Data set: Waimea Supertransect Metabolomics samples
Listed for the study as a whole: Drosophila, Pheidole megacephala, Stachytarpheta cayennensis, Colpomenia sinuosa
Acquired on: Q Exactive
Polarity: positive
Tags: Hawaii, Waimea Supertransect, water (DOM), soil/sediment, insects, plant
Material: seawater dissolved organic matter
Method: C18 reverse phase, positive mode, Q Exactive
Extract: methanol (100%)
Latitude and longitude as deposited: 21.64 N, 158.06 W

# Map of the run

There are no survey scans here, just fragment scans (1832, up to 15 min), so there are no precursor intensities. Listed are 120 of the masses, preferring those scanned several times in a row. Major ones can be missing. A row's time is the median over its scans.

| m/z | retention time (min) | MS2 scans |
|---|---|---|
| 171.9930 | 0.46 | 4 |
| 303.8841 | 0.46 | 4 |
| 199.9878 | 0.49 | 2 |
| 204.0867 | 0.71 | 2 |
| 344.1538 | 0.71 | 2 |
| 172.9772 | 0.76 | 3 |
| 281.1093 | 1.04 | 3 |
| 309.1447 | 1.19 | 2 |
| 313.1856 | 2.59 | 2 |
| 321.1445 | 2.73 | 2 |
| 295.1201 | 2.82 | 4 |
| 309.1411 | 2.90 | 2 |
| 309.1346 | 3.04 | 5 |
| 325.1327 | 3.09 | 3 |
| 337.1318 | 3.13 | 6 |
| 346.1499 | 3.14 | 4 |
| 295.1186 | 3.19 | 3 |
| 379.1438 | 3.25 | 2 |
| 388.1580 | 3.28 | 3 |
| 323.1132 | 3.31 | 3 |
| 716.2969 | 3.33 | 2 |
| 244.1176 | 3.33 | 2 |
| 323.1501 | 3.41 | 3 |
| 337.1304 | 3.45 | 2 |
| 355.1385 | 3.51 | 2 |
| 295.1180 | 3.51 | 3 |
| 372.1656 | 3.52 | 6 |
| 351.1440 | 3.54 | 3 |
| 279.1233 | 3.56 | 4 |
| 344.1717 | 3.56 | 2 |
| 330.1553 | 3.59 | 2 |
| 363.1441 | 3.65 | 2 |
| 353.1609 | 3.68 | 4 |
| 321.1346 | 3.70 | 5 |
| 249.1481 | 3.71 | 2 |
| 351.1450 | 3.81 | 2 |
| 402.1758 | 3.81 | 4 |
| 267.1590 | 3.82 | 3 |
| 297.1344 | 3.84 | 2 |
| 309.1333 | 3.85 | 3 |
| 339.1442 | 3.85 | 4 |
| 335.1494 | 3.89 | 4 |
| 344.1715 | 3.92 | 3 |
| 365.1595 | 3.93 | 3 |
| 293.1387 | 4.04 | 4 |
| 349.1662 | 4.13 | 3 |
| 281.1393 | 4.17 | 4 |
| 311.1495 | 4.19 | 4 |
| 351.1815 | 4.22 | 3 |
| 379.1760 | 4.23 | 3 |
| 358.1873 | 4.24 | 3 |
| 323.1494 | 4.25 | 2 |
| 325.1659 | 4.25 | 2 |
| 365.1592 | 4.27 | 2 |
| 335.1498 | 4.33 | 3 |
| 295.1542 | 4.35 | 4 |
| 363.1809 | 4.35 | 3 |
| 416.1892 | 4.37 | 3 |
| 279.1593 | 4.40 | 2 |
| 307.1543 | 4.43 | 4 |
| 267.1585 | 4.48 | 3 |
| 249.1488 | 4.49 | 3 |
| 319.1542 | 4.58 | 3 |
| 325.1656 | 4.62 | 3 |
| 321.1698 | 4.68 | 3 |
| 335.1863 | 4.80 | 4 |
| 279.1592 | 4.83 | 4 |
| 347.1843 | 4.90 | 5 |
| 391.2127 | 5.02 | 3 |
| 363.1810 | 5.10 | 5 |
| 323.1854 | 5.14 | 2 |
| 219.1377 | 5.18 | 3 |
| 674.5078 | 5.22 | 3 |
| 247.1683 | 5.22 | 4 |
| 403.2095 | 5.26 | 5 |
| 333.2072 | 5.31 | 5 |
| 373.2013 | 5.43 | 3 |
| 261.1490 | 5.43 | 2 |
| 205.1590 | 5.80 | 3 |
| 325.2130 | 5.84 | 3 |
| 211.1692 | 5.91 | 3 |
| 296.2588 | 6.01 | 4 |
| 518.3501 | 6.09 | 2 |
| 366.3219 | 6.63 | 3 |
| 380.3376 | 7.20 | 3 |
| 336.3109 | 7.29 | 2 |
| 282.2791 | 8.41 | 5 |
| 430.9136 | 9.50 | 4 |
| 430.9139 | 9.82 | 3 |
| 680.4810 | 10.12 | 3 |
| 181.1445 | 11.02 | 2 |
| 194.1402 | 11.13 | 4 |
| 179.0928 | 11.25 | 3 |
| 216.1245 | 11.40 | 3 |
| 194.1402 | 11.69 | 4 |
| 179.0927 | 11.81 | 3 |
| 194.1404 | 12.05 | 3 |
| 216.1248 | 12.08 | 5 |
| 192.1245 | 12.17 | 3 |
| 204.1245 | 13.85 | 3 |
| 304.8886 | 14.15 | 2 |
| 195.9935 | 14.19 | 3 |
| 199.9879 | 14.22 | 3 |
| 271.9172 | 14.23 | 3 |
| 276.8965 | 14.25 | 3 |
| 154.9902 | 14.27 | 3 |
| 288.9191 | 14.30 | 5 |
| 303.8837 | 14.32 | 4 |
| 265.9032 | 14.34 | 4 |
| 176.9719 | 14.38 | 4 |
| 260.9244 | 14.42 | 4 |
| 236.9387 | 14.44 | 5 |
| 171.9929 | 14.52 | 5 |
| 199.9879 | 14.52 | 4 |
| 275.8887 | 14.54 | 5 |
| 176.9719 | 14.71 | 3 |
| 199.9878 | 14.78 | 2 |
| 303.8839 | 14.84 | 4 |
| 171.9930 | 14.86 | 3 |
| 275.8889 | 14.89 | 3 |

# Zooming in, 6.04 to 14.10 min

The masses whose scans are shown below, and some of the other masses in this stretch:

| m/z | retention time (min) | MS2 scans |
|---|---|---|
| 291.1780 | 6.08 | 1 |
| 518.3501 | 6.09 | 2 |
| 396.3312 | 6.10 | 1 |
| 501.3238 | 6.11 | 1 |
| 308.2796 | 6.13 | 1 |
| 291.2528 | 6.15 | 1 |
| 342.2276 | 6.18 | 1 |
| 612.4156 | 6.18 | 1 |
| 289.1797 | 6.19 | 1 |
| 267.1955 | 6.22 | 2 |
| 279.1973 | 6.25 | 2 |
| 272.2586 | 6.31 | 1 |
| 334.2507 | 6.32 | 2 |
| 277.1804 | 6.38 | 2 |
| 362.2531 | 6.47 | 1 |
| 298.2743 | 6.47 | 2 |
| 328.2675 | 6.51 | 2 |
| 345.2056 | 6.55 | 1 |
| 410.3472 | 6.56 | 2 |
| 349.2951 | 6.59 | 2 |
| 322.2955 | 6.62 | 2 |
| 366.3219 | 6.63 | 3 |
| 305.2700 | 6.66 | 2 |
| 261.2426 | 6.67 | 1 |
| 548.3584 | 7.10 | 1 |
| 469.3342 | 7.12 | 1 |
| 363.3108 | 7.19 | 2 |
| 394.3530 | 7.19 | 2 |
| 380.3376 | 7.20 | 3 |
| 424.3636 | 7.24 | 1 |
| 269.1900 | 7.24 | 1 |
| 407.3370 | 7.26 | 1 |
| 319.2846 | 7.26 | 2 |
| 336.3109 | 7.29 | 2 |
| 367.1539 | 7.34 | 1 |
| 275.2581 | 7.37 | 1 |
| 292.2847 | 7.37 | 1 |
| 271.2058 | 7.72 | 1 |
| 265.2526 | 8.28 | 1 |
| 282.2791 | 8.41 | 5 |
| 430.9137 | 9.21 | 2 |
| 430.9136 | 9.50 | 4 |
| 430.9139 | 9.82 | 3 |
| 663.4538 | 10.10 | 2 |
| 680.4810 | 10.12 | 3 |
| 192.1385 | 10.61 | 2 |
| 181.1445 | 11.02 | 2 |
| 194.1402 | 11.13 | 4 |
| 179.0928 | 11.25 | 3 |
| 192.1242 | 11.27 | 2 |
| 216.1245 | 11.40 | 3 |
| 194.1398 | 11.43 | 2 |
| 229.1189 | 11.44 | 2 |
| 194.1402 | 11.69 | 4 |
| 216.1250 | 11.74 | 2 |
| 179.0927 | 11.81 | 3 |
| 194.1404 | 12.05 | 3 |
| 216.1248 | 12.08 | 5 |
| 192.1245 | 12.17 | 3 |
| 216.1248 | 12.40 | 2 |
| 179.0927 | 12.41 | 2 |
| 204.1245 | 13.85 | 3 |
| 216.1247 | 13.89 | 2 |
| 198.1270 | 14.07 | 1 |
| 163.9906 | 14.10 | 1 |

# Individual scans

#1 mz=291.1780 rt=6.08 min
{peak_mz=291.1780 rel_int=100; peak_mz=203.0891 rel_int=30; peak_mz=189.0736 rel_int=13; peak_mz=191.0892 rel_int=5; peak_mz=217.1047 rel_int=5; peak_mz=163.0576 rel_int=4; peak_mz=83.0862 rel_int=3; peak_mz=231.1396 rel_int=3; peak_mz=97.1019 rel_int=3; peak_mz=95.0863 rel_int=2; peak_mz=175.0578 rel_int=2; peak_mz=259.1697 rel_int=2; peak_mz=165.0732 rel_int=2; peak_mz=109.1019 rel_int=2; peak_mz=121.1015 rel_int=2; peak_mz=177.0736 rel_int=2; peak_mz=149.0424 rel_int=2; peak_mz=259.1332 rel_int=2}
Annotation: Tentative composition C18H27OS+. This scan alone may not settle the call.
Peak formulas, by exact mass: 83.0862 C6H11+; 95.0863 C7H11+; 97.1019 C7H13+; 109.1019 C8H13+; 121.1015 C9H13+; 149.0424 C9H9S+; 163.0576 C10H11S+; 165.0732 C10H13S+; 175.0578 C11H11S+; 177.0736 C11H13S+; 189.0736 C12H13S+; 191.0892 C12H15S+; 203.0891 C13H15S+ (loss of C5H12O); 217.1047 C14H17S+ (loss of C4H10O); 291.1780 C18H27OS+ (precursor)

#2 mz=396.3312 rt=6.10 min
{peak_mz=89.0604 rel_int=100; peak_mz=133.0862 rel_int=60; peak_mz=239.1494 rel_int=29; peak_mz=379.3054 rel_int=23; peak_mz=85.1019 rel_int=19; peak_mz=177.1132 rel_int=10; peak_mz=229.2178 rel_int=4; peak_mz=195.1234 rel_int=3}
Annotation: Tentatively 2-[2-[2-[2-(2-decoxyethoxy)ethoxy]ethoxy]ethoxy]ethanol, CCCCCCCCCCOCCOCCOCCOCCOCCO or a related isomer (C20H42O6, [M+NH4]+).
Peak formulas, by exact mass: 85.1019 C6H13+; 89.0604 C4H9O2+; 133.0862 C6H13O3+; 177.1132 C8H17O4+; 239.1494 C10H23O6+; 379.3054 C20H43O6+ (loss of NH3)

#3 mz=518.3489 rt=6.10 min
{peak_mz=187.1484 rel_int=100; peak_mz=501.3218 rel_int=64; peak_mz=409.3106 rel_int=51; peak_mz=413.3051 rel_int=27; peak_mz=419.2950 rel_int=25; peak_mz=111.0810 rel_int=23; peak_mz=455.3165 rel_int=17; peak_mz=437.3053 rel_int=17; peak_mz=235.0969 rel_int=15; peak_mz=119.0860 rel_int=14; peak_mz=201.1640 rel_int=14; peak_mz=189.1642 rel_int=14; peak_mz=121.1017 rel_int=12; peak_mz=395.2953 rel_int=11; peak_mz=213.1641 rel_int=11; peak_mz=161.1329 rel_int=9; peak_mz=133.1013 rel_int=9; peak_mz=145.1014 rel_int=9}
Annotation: Likely formula C30H44O6 ([M+NH4]+, ion C30H48NO6+).
Peak formulas, by exact mass: 111.0810 C7H11O+; 119.0860 C9H11+; 121.1017 C9H13+; 133.1013 C10H13+; 145.1014 C11H13+; 161.1329 C12H17+; 187.1484 C14H19+; 189.1642 C14H21+; 201.1640 C15H21+; 213.1641 C16H21+; 235.0969 C13H15O4+; 395.2953 C27H39O2+; 409.3106 C28H41O2+; 413.3051 C27H41O3+; 419.2950 C29H39O2+; 437.3053 C29H41O3+; 455.3165 C29H43O4+ (loss of CH5NO2); 501.3218 C30H45O6+ (loss of NH3)

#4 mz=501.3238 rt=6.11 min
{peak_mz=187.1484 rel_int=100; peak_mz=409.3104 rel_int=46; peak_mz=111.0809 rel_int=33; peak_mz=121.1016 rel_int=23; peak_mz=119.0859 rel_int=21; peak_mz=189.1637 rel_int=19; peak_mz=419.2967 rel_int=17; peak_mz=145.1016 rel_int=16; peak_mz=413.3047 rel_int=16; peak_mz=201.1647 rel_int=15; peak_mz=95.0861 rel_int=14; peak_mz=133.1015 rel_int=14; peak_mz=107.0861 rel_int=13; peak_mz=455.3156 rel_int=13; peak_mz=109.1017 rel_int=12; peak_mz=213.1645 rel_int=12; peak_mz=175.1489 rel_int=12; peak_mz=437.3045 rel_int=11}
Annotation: Appears at about the same time as scan 3, and the two masses fit one molecule, C30H44O6, as [M+NH4]+ there and [M+H]+ here. The ion is then C30H45O6+.
Peak formulas, by exact mass: 95.0861 C7H11+; 107.0861 C8H11+; 109.1017 C8H13+; 111.0809 C7H11O+; 119.0859 C9H11+; 121.1016 C9H13+; 133.1015 C10H13+; 145.1016 C11H13+; 175.1489 C13H19+; 187.1484 C14H19+; 189.1637 C14H21+; 201.1647 C15H21+; 213.1645 C16H21+; 409.3104 C28H41O2+ (loss of C2H4O4); 413.3047 C27H41O3+ (loss of C3H4O3); 419.2967 C29H39O2+; 437.3045 C29H41O3+ (loss of CH2O2 + H2O); 455.3156 C29H43O4+ (loss of CH2O2)

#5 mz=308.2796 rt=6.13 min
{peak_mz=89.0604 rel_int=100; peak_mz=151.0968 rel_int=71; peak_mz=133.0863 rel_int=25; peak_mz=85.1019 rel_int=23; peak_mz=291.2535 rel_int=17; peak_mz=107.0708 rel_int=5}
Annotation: Tentatively 2-[2-(2-decoxyethoxy)ethoxy]ethanol, CCCCCCCCCCOCCOCCOCCO or a related isomer (C16H34O4, [M+NH4]+).
Peak formulas, by exact mass: 85.1019 C6H13+; 107.0708 C4H11O3+; 151.0968 C6H15O4+; 291.2535 C16H35O4+ (loss of NH3)

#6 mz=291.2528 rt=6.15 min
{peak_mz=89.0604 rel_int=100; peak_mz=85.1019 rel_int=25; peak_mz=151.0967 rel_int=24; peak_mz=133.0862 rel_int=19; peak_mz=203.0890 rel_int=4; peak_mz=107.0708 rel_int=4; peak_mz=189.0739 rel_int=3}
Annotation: Comes out with scan 5, and together they fit one molecule, C16H34O4, as [M+NH4]+ there and [M+H]+ here. Tentatively 2-[2-(2-decoxyethoxy)ethoxy]ethanol, CCCCCCCCCCOCCOCCOCCO or a related isomer (C16H34O4, [M+H]+).
Peak formulas, by exact mass: 85.1019 C6H13+; 107.0708 C4H11O3+; 151.0967 C6H15O4+

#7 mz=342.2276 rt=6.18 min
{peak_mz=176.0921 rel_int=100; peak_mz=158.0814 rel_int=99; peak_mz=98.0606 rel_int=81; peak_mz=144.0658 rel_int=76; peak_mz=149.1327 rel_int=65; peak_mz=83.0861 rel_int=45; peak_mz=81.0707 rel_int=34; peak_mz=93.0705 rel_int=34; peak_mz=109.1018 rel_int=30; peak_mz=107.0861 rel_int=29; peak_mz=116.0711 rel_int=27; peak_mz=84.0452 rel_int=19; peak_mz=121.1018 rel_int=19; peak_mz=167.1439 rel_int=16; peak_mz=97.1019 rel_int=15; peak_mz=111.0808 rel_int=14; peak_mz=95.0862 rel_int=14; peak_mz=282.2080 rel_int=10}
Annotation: Likely formula C18H31NO5 ([M+H]+, ion C18H32NO5+).
Ranked candidates for C18H31NO5 [M+H]+: C=CCCCCCCCCC(=O)NC(CCC(=O)OC)C(=O)OC (in silico) (0.08); something else (0.92)
Peak formulas, by exact mass: 81.0707 C6H9+; 83.0861 C6H11+; 84.0452 C4H6NO+; 93.0705 C7H9+; 95.0862 C7H11+; 97.1019 C7H13+; 98.0606 C5H8NO+; 107.0861 C8H11+; 109.1018 C8H13+; 111.0808 C7H11O+; 116.0711 C5H10NO2+; 121.1018 C9H13+; 144.0658 C6H10NO3+; 149.1327 C11H17+; 158.0814 C7H12NO3+; 167.1439 C11H19O+; 176.0921 C7H14NO4+; 282.2080 C16H28NO3+ (loss of C2H4O2)

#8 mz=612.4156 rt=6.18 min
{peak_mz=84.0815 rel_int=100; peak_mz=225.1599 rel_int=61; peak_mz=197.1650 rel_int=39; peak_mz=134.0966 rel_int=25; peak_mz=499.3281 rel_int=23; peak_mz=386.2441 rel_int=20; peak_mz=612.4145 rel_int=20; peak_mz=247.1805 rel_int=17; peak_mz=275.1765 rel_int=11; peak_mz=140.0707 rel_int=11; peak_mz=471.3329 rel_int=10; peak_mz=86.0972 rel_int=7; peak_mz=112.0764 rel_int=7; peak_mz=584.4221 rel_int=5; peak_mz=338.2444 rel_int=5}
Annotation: Low-mass fragments fit 134.0966 C9H12N+, 112.0764 C6H10NO+, 86.0972 C5H12N+, 84.0815 C5H10N+. No confident formula. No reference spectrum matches.

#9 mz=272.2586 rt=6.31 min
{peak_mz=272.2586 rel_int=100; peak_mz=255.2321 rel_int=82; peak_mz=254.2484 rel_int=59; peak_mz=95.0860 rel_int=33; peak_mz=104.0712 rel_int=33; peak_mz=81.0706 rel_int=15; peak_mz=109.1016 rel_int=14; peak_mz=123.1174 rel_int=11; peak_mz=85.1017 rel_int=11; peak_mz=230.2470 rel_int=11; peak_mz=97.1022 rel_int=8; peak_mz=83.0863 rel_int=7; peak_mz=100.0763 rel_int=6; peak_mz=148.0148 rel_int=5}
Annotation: Tentative: Myristoyl Ethanolamide (C16H33NO2, [M+H]+), CCCCCCCCCCCCCC(=O)NCCO, or a close isomer. Chain, branch and double-bond positions are not determined. (Organic nitrogen compounds / Organonitrogen compounds).
Peak formulas, by exact mass: 81.0706 C6H9+; 83.0863 C6H11+; 85.1017 C6H13+; 95.0860 C7H11+; 97.1022 C7H13+; 109.1016 C8H13+; 123.1174 C9H15+; 254.2484 C16H32NO+ (loss of H2O); 255.2321 C16H31O2+ (loss of NH3); 272.2586 C16H34NO2+ (precursor)

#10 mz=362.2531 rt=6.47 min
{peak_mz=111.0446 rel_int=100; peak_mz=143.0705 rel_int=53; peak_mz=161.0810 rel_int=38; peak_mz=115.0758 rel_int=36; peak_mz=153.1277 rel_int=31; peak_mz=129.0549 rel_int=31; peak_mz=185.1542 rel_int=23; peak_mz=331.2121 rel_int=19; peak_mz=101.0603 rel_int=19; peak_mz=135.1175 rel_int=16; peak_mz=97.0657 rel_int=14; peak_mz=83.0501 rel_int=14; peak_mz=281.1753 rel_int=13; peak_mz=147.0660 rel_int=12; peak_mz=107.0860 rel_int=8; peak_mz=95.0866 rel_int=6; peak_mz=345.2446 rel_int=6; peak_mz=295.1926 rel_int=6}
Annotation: Likely formula C18H32O6 ([M+NH4]+, ion C18H36NO6+).
Peak formulas, by exact mass: 83.0501 C5H7O+; 95.0866 C7H11+; 97.0657 C6H9O+; 101.0603 C5H9O2+; 107.0860 C8H11+; 111.0446 C6H7O2+; 115.0758 C6H11O2+; 129.0549 C6H9O3+; 135.1175 C10H15+; 143.0705 C7H11O3+; 147.0660 C6H11O4+; 153.1277 C10H17O+; 161.0810 C7H13O4+; 185.1542 C11H21O2+; 281.1753 C16H25O4+; 295.1926 C17H27O4+; 331.2121 C17H31O6+ (loss of CH5N)

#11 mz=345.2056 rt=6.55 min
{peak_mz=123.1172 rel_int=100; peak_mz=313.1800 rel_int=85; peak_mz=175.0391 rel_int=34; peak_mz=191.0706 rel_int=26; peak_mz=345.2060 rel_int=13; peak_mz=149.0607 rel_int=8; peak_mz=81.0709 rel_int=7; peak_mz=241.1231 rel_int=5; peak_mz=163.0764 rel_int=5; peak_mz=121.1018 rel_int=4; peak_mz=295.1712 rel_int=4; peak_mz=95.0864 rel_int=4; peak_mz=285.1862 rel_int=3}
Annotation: Likely formula C21H28O4 ([M+H]+, ion C21H29O4+).
Peak formulas, by exact mass: 81.0709 C6H9+; 95.0864 C7H11+; 121.1018 C9H13+; 123.1172 C9H15+; 149.0607 C9H9O2+; 163.0764 C10H11O2+; 175.0391 C10H7O3+; 191.0706 C11H11O3+; 241.1231 C16H17O2+; 295.1712 C20H23O2+; 313.1800 C20H25O3+ (loss of CH4O); 345.2060 C21H29O4+ (precursor)

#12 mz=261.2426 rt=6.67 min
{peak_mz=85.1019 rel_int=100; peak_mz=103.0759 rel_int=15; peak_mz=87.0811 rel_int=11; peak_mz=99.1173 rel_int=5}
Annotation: The ion is C15H33O3+.
Peak formulas, by exact mass: 85.1019 C6H13+; 87.0811 C5H11O+; 99.1173 C7H15+; 103.0759 C5H11O2+

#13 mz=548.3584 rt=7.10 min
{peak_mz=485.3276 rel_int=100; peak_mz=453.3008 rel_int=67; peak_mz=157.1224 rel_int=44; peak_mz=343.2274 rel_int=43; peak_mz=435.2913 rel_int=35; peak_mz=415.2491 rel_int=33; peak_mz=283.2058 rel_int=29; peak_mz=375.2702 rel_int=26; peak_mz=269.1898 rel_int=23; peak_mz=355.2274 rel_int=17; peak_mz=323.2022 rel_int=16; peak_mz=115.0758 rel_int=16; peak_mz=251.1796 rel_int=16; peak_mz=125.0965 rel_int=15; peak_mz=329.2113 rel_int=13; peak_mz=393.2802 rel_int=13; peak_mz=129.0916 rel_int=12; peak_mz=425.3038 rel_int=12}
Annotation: Tentative composition C31H50NO7+.
Peak formulas, by exact mass: 115.0758 C6H11O2+; 125.0965 C8H13O+; 129.0916 C7H13O2+; 157.1224 C9H17O2+; 251.1796 C19H23+; 269.1898 C19H25O+; 283.2058 C20H27O+; 329.2113 C21H29O3+; 343.2274 C22H31O3+; 355.2274 C23H31O3+; 415.2491 C25H35O5+; 435.2913 C29H39O3+; 453.3008 C29H41O4+; 485.3276 C30H45O5+ (loss of CH5NO2)

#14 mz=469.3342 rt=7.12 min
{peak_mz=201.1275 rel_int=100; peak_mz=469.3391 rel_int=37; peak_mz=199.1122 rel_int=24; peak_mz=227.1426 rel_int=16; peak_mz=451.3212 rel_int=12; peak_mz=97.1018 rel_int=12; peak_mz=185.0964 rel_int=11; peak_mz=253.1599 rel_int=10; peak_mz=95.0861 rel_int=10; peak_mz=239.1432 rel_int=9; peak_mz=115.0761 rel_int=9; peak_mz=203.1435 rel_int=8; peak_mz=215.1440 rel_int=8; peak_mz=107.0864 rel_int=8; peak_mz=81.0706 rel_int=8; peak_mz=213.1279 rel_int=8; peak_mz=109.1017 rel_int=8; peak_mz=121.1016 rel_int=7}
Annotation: Formula candidates: C30H45O4+ 0.58; C27H49O4S+ 0.42. Under C30H45O4+: peaks explained: 451.3212 C30H43O3+, 253.1599 C18H21O+, 239.1432 C17H19O+, 227.1426 C16H19O+, 215.1440 C15H19O+, 213.1279 C15H17O+, 203.1435 C14H19O+, 201.1275 C14H17O+, 199.1122 C14H15O+, 185.0964 C13H13O+, 121.1016 C9H13+, 115.0761 C6H11O2+, 109.1017 C8H13+, 107.0864 C8H11+, 97.1018 C7H13+, 95.0861 C7H11+, 81.0706 C6H9+. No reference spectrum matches.

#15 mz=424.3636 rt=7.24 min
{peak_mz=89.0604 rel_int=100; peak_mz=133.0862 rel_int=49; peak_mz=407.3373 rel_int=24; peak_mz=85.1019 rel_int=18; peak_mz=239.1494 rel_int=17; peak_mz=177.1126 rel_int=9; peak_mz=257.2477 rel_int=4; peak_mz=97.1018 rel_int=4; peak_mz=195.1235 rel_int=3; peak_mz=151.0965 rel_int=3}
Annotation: Likely Laureth-5, CCCCCCCCCCCCOCCOCCOCCOCCOCCO or a close isomer (C22H46O6, [M+NH4]+). Class: Organooxygen compounds.
Peak formulas, by exact mass: 85.1019 C6H13+; 239.1494 C10H23O6+; 407.3373 C22H47O6+ (loss of NH3)

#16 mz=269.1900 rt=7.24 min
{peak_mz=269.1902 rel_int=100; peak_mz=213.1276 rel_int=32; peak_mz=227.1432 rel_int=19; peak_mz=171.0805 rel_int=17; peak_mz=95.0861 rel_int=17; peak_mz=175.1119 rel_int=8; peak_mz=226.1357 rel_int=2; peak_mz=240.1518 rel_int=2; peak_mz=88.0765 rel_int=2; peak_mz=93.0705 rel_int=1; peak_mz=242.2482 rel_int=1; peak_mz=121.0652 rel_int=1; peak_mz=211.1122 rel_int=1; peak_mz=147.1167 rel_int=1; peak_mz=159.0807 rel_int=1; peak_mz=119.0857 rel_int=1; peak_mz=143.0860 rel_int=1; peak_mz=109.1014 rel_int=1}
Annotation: The ion is C19H25O+.
Peak formulas, by exact mass: 93.0705 C7H9+; 95.0861 C7H11+; 121.0652 C8H9O+; 171.0805 C12H11O+ (loss of C7H14); 175.1119 C12H15O+ (loss of C7H10); 213.1276 C15H17O+ (loss of C4H8); 227.1432 C16H19O+ (loss of C3H6); 269.1902 C19H25O+ (precursor)

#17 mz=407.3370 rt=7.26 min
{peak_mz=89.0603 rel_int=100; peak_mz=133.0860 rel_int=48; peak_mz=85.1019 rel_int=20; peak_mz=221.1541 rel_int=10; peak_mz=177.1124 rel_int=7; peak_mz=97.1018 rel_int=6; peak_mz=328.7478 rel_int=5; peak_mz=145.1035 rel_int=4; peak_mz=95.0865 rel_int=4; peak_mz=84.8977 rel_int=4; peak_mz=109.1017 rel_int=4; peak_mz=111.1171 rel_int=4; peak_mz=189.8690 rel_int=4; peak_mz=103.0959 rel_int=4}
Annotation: Appears at about the same time as scan 15, and the two masses fit one molecule, C22H46O6, as [M+NH4]+ there and [M+H]+ here. Level 3: C22H46O6 | [M+H]+ | Laureth-5 or isomer | CCCCCCCCCCCCOCCOCCOCCOCCOCCO The spectrum does not place double bonds or branches. (Organooxygen compounds).
Peak formulas, by exact mass: 85.1019 C6H13+; 97.1018 C7H13+; 111.1171 C8H15+

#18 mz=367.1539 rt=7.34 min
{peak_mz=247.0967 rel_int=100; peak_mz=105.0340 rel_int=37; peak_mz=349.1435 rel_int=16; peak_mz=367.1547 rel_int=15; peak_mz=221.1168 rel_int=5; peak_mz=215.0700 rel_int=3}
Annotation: Likely formula C22H22O5 ([M+H]+, ion C22H23O5+).
Ranked candidates for C22H22O5 [M+H]+: COc1cc2c(c(OC)c1C(=O)CC(=O)c1ccccc1)C=CC(C)(C)O2 (0.07); COc1cc(C(=O)CC(=O)c2ccccc2)c(OC)c2c1OC(C)(C)C=C2 (0.06); something else (0.87)
Peak formulas, by exact mass: 105.0340 C7H5O+; 221.1168 C13H17O3+; 247.0967 C14H15O4+; 349.1435 C22H21O4+ (loss of H2O); 367.1547 C22H23O5+ (precursor)

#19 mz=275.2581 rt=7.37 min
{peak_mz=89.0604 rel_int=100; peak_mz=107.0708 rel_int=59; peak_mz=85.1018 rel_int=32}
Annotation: The ion is C16H35O3+. Class: Organooxygen compounds.
Peak formulas, by exact mass: 85.1018 C6H13+; 107.0708 C4H11O3+

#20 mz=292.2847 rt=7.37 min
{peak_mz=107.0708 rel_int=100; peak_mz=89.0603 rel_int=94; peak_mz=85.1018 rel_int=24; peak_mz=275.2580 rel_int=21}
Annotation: Tentatively 2-(2-dodecoxyethoxy)ethanol, CCCCCCCCCCCCOCCOCCO or a related isomer (C16H34O3, [M+NH4]+).
Peak formulas, by exact mass: 85.1018 C6H13+; 107.0708 C4H11O3+; 275.2580 C16H35O3+ (loss of NH3)

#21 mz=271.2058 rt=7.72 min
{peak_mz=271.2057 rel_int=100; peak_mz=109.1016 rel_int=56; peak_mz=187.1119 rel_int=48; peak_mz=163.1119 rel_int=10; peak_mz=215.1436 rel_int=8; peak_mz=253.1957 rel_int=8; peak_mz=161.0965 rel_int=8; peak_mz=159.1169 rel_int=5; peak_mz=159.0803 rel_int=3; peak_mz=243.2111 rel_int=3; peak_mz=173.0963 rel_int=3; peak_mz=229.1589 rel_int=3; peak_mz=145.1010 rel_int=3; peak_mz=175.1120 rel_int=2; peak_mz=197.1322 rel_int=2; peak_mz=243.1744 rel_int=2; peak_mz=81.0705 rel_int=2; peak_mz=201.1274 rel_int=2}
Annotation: The ion is C19H27O+.
Peak formulas, by exact mass: 109.1016 C8H13+; 145.1010 C11H13+; 159.0803 C11H11O+; 159.1169 C12H15+; 161.0965 C11H13O+; 163.1119 C11H15O+; 173.0963 C12H13O+ (loss of C7H14); 175.1120 C12H15O+ (loss of C7H12); 187.1119 C13H15O+ (loss of C6H12); 215.1436 C15H19O+ (loss of C4H8); 229.1589 C16H21O+ (loss of C3H6); 243.2111 C18H27+ (loss of CO); 253.1957 C19H25+ (loss of H2O); 271.2057 C19H27O+ (precursor)

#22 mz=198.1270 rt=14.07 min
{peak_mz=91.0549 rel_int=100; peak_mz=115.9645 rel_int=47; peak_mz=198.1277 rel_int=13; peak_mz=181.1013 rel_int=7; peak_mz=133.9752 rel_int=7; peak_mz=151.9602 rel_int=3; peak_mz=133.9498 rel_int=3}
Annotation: The ion is C14H16N+. Class: Benzene and substituted derivatives.
Peak formulas, by exact mass: 91.0549 C7H7+; 181.1013 C14H13+ (loss of NH3); 198.1277 C14H16N+ (precursor)

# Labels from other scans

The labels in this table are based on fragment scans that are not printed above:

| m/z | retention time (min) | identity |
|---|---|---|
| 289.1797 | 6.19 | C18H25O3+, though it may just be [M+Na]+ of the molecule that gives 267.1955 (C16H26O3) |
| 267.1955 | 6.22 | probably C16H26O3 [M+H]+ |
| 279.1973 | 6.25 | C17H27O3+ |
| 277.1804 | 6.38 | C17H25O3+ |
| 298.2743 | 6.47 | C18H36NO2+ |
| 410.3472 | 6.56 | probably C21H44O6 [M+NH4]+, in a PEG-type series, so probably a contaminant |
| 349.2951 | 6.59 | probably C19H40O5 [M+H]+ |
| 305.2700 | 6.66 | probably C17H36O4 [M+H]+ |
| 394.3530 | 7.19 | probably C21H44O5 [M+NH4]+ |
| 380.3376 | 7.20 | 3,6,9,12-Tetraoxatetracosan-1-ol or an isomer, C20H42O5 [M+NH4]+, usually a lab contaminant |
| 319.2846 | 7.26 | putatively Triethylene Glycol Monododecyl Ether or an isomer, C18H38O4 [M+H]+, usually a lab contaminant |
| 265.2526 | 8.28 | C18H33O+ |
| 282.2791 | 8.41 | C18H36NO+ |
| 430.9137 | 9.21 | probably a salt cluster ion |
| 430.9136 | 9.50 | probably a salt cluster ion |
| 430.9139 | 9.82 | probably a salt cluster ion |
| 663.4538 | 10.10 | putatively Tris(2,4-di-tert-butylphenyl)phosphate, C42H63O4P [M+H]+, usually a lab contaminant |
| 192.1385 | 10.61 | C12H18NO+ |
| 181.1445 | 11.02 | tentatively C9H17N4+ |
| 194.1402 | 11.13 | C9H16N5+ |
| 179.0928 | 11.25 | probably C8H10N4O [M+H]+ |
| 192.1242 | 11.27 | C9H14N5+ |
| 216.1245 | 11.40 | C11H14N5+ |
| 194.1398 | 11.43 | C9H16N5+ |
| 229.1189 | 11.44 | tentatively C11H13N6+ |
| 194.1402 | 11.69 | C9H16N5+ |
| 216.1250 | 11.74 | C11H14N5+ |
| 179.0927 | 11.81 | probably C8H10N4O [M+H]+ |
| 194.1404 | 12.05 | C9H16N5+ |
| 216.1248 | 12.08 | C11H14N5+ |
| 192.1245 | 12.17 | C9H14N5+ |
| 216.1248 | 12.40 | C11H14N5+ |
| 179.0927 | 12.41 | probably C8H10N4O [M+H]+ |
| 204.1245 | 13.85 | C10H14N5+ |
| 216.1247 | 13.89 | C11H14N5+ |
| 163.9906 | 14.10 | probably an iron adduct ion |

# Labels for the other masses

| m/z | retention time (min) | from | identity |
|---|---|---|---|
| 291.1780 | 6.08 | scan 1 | tentatively C18H27OS+ |
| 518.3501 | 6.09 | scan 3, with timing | probably [M+NH4]+ of the molecule that gives 501.3238 (C30H44O6) |
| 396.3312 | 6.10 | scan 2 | tentatively 2-[2-[2-[2-(2-decoxyethoxy)ethoxy]ethoxy]ethoxy]ethanol or an isomer, C20H42O6 [M+NH4]+, usually a lab contaminant |
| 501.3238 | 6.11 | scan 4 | probably C30H44O6 [M+H]+ |
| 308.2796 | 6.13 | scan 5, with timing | probably [M+NH4]+ of the molecule that gives 291.2528 (tentatively 2-[2-(2-decoxyethoxy)ethoxy]ethanol or an isomer), usually a lab contaminant |
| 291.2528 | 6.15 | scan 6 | tentatively 2-[2-(2-decoxyethoxy)ethoxy]ethanol or an isomer, C16H34O4 [M+H]+, usually a lab contaminant |
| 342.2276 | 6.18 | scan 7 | probably C18H31NO5 [M+H]+ |
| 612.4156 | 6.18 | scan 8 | unlabelled |
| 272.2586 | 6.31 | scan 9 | tentatively Myristoyl Ethanolamide or an isomer, C16H33NO2 [M+H]+ |
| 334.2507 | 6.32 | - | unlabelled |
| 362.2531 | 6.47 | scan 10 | probably C18H32O6 [M+NH4]+ |
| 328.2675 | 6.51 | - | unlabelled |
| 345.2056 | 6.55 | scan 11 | probably C21H28O4 [M+H]+ |
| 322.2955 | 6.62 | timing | probably [M+NH4]+ of the molecule that gives 305.2700 (C17H36O4) |
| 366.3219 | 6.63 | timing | probably [M+NH4]+ of the molecule that gives 349.2951 (C19H40O5) |
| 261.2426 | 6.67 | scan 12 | C15H33O3+ |
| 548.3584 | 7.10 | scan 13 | tentatively C31H50NO7+ |
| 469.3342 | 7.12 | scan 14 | unlabelled |
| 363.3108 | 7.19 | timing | probably [M+H]+ of the molecule that gives 380.3376 (3,6,9,12-Tetraoxatetracosan-1-ol or an isomer), usually a lab contaminant |
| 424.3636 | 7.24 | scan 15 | likely Laureth-5 or an isomer, C22H46O6 [M+NH4]+, usually a lab contaminant |
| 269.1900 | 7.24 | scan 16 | C19H25O+ |
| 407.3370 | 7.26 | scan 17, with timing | probably [M+H]+ of the molecule that gives 424.3636 (likely Laureth-5 or an isomer), usually a lab contaminant |
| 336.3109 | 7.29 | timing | probably [M+NH4]+ of the molecule that gives 319.2846 (putatively Triethylene Glycol Monododecyl Ether or an isomer), usually a lab contaminant |
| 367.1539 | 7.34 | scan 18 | probably C22H22O5 [M+H]+ |
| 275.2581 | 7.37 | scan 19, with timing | probably [M+H]+ of the molecule that gives 292.2847 (tentatively 2-(2-dodecoxyethoxy)ethanol or an isomer), usually a lab contaminant |
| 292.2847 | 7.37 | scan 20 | tentatively 2-(2-dodecoxyethoxy)ethanol or an isomer, C16H34O3 [M+NH4]+, usually a lab contaminant |
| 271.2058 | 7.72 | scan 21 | C19H27O+ |
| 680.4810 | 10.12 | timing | probably [M+NH4]+ of the molecule that gives 663.4538 (putatively Tris(2,4-di-tert-butylphenyl)phosphate), usually a lab contaminant |
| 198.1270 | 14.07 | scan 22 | C14H16N+ |

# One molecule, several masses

- At 6.11 min, 2 masses probably come from one molecule, C30H44O6: 501.3238 [M+H]+ and 518.3501 [M+NH4]+.
- At 6.15 min, 2 masses probably come from one molecule, tentatively 2-[2-(2-decoxyethoxy)ethoxy]ethanol or an isomer (C16H34O4), usually a lab contaminant: 291.2528 [M+H]+ and 308.2796 [M+NH4]+.
- At 6.59 min, 2 masses probably come from one molecule, C19H40O5: 349.2951 [M+H]+ and 366.3219 [M+NH4]+.
- At 6.66 min, 2 masses probably come from one molecule, C17H36O4: 305.2700 [M+H]+ and 322.2955 [M+NH4]+.
- At 7.20 min, 2 masses probably come from one molecule, 3,6,9,12-Tetraoxatetracosan-1-ol or an isomer (C20H42O5), usually a lab contaminant: 380.3376 [M+NH4]+ and 363.3108 [M+H]+.
- At 7.24 min, 2 masses probably come from one molecule, likely Laureth-5 or an isomer (C22H46O6), usually a lab contaminant: 424.3636 [M+NH4]+ and 407.3370 [M+H]+.
- At 7.26 min, 2 masses probably come from one molecule, putatively Triethylene Glycol Monododecyl Ether or an isomer (C18H38O4), usually a lab contaminant: 319.2846 [M+H]+ and 336.3109 [M+NH4]+.
- At 7.37 min, 2 masses probably come from one molecule, tentatively 2-(2-dodecoxyethoxy)ethanol or an isomer (C16H34O3), usually a lab contaminant: 292.2847 [M+NH4]+ and 275.2581 [M+H]+.
- At 10.10 min, 2 masses probably come from one molecule, putatively Tris(2,4-di-tert-butylphenyl)phosphate (C42H63O4P), usually a lab contaminant: 663.4538 [M+H]+ and 680.4810 [M+NH4]+.